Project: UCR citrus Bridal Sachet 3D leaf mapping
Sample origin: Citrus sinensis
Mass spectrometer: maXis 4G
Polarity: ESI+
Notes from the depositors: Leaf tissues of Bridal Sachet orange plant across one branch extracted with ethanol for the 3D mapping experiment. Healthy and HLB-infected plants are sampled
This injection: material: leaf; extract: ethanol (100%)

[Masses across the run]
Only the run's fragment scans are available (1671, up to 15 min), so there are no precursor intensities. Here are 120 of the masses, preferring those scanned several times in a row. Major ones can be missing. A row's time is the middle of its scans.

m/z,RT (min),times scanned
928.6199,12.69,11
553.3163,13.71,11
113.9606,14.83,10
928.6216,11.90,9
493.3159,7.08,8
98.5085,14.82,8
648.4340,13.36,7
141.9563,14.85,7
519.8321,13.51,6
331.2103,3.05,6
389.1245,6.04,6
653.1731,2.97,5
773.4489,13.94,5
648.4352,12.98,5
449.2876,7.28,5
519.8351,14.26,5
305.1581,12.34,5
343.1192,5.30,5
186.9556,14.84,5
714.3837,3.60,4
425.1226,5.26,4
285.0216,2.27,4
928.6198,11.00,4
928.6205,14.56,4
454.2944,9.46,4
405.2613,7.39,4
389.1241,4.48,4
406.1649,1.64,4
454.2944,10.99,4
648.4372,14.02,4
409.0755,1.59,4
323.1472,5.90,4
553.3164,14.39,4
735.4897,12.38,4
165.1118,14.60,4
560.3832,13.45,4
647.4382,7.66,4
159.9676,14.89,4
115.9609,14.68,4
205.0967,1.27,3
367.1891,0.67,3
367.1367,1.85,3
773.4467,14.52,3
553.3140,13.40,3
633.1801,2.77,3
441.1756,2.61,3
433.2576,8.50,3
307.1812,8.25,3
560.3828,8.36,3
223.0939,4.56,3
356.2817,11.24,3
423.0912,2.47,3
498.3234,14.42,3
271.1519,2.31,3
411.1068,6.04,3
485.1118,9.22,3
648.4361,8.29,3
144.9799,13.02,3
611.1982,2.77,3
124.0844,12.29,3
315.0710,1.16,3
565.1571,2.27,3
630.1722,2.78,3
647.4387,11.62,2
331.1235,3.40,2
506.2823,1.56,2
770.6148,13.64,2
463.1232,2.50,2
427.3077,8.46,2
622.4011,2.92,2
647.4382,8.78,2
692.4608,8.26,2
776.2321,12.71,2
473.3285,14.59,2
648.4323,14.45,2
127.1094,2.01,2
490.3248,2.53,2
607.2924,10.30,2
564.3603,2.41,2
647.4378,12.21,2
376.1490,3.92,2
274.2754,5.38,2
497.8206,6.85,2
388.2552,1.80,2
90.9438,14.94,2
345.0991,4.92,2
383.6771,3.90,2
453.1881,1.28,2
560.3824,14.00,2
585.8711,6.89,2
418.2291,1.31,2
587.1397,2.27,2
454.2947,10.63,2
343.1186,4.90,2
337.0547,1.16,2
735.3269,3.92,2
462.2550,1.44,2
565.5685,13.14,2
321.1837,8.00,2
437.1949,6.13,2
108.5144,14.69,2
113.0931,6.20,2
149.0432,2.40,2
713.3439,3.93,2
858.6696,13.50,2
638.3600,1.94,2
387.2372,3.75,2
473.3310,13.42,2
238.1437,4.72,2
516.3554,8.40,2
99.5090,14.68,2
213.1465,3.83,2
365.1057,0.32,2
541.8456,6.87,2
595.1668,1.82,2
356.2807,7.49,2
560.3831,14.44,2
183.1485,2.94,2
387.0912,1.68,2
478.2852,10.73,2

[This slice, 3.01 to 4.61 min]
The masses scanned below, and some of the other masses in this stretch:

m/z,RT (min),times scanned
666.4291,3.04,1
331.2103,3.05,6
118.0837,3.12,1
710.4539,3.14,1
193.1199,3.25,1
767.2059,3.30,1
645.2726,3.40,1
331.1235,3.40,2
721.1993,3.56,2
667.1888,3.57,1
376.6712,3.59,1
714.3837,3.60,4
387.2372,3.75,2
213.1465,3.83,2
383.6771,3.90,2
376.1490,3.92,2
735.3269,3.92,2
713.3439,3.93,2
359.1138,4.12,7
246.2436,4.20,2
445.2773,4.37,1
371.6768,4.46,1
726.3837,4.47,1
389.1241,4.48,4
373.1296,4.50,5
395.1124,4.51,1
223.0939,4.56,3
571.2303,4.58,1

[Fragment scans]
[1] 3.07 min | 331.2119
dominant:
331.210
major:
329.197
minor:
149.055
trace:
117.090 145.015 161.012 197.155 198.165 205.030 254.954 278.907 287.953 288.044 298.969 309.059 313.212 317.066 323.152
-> Best ion formula, uncertain: C15H32NaO6+. Another ion of the same compound would help confirm this.

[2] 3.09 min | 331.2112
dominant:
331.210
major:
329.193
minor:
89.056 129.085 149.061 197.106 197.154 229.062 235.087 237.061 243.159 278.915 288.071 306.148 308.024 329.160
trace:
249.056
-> Best ion formula, uncertain: C15H32NaO6+. Another ion of the same compound would help confirm this.

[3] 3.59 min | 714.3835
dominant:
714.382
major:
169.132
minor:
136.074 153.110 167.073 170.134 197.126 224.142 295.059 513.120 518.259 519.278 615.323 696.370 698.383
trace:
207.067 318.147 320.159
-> Best ion formula, uncertain: C35H52N7O9+. A better scan would help confirm this. Estimated probability 0.79.
Peak assignments: 714.382 = precursor; 696.370 = C35H50N7O8+ loss of H2O; 224.142 = C16H18N+; 207.067 = C12H7N4+; 136.074 = C8H10NO+

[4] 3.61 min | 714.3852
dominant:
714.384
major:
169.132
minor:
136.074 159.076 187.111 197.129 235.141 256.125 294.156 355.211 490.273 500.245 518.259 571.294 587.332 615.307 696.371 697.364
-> Ion C35H52N7O9+, likely [M+H]+ of C35H51N7O9; structure open. Estimated probability 0.92. Likely class: Carboxylic acids and derivatives. A better scan would help confirm this.
Peak assignments: 714.384 = precursor; 696.371 = C35H50N7O8+ loss of H2O; 615.307 = C30H43N6O8+ loss of C5H9NO; 256.125 = C6H18N5O6+; 197.129 = C10H17N2O2+; 187.111 = C13H15O+; 159.076 = C6H11N2O3+; 136.074 = C8H10NO+
Chance of each structure for C35H51N7O9 [M+H]+: CC(C)C1NC(=O)C2CCCN2C(=O)C(C(C)C)NC(=O)C2CCCN2C(=O)C(C(C)O)NC(=O)CNC(=O)C(Cc2ccc(O)cc2)NC1=O (in silico): 19%; other: 81%

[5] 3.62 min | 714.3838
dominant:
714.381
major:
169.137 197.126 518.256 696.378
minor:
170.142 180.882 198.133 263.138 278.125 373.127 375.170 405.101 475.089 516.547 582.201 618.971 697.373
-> Ion C35H52N7O9+, likely [M+H]+ of C35H51N7O9; structure open. Estimated probability 0.92. Likely class: Carboxylic acids and derivatives. A better scan would help confirm this.
Peak assignments: 714.381 = precursor; 405.101 = C17H17N4O8+; 263.138 = C14H19N2O3+; 198.133 = C8H16N5O+
Chance of each structure for C35H51N7O9 [M+H]+: CC(C)C1NC(=O)C2CCCN2C(=O)C(C(C)C)NC(=O)C2CCCN2C(=O)C(C(C)O)NC(=O)CNC(=O)C(Cc2ccc(O)cc2)NC1=O (in silico): 19%; other: 81%

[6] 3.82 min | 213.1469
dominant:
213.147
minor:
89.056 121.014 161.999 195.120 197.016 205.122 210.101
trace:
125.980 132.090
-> Best ion formula, uncertain: C10H22NaO3+. Another ion of the same compound would help confirm this.

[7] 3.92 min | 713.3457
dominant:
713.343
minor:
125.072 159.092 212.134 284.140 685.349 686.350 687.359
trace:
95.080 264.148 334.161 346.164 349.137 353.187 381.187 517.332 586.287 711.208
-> Ion C37H45N8O7+, likely [M+H]+ of C37H44N8O7; structure open. A better scan would help confirm this. Estimated probability 0.90.
Peak assignments: 713.343 = precursor; 685.349 = C36H45N8O6+ loss of CO; 264.148 = C17H18N3+; 212.134 = C5H18N5O4+; 159.092 = C10H11N2+; 125.072 = C6H9N2O+
Chance of each structure for C37H44N8O7 [M+H]+: CC1NC(=O)CNC(=O)CNC(=O)C(Cc2ccccc2)NC(=O)C(Cc2c[nH]c3ccccc23)NC(=O)C2CCCN2C(=O)C2CCCN2C1=O (in silico): 17%; other: 83%

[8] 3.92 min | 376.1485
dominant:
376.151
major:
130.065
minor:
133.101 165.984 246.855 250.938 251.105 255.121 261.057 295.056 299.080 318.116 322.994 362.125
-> Small ions: 133.101 C10H13+, 130.065 C9H8N+.

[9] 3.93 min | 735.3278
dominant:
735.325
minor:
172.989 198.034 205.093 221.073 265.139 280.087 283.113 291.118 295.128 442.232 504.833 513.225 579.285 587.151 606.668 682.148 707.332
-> Comes out with scan 7, and the two masses fit one molecule, C37H44N8O7, as [M+H]+ there and [M+Na]+ here. The ion is then C37H44N8NaO7+.

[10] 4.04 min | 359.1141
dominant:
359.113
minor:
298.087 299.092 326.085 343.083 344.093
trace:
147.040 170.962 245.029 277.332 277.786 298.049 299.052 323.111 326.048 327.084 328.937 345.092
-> Best ion formula, uncertain: C19H19O7+.

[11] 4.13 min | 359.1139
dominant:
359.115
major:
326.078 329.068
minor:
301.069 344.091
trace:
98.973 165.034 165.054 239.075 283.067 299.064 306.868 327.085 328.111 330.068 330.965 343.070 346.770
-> Ion C19H19O7+, likely [M+H]+ of C19H18O7; structure open. Estimated probability 0.84.
Peak assignments: 359.115 = precursor; 327.085 = C18H15O6+ loss of CH4O; 301.069 = C16H13O6+ loss of C3H6O; 165.054 = C9H9O3+ loss of C10H10O4
Chance of each structure for C19H18O7 [M+H]+: 5,4'-dihydroxy-3,7,8-trimethoxy-6-c-methylflavone, COc1c(C)c(O)c2c(=O)c(OC)c(-c3ccc(O)cc3)oc2c1OC: 5%; COc1ccc(-c2oc3cc(OC)c(OC)c(O)c3c(=O)c2C)cc1O: 4%; 8-C-Methyl-6-hydroxykaempferol 3,6,7-trimethyl ether, COc1c(OC)c(O)c2c(=O)c(OC)c(-c3ccc(O)cc3)oc2c1C: 3%; other: 88%

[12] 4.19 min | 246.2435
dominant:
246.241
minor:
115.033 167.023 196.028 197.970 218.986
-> Best ion formula, uncertain: C14H32NO2+. A better scan would help confirm this.

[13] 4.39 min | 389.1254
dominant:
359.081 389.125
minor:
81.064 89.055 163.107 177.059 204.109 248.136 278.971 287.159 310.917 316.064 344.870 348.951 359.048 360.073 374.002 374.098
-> Composition C20H21O8+; not identified further. A better scan would help confirm this.

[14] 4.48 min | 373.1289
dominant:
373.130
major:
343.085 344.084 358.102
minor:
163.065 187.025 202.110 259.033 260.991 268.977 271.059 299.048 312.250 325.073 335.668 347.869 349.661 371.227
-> Ion C20H21O7+, likely [M+H]+ of C20H20O7; structure open.

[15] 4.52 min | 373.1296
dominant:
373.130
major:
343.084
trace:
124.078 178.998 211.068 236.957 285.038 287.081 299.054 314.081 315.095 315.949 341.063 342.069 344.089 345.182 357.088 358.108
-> Composition C20H21O7+; not identified further. A better scan would help confirm this.

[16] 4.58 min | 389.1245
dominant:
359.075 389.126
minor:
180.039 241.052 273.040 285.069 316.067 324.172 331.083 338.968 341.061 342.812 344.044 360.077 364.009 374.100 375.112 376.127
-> Ion C20H21O8+, likely [M+H]+ of C20H20O8; structure open. Estimated probability 0.84.
Peak assignments: 389.126 = precursor; 359.075 = C18H15O8+ loss of C2H6; 341.061 = C18H13O7+; 331.083 = C17H15O7+ loss of C3H6O; 273.040 = C14H9O6+ loss of C6H12O2

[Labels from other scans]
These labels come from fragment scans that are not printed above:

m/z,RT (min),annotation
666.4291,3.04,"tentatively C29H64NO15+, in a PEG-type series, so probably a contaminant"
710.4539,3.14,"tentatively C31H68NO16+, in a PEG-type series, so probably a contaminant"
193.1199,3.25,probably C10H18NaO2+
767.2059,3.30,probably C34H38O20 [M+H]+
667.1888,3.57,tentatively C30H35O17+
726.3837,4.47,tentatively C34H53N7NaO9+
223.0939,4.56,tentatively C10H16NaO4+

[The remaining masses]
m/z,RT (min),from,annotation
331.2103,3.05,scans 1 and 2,tentatively C15H32NaO6+
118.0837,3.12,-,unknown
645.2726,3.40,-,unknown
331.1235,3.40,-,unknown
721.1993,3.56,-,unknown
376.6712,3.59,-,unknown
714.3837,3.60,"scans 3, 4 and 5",probably C35H51N7O9 [M+H]+
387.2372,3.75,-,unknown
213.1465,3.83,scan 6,tentatively C10H22NaO3+
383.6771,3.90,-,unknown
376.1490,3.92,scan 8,unknown
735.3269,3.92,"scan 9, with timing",probably [M+Na]+ of the molecule that gives 713.3439 (C37H44N8O7)
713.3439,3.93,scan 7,probably C37H44N8O7 [M+H]+
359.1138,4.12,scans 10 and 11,probably C19H18O7 [M+H]+
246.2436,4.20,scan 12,tentatively C14H32NO2+
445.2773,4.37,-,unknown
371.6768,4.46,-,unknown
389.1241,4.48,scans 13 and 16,probably C20H20O8 [M+H]+
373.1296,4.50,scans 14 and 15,probably C20H20O7 [M+H]+
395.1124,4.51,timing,probably [M+Na]+ of the molecule that gives 373.1296 (C20H20O7)
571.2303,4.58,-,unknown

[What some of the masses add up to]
- At 3.93 min, 2 masses probably come from one molecule, C37H44N8O7: 713.3439 [M+H]+ and 735.3269 [M+Na]+.
- At 4.50 min, 2 masses probably come from one molecule, C20H20O7: 373.1296 [M+H]+ and 395.1124 [M+Na]+.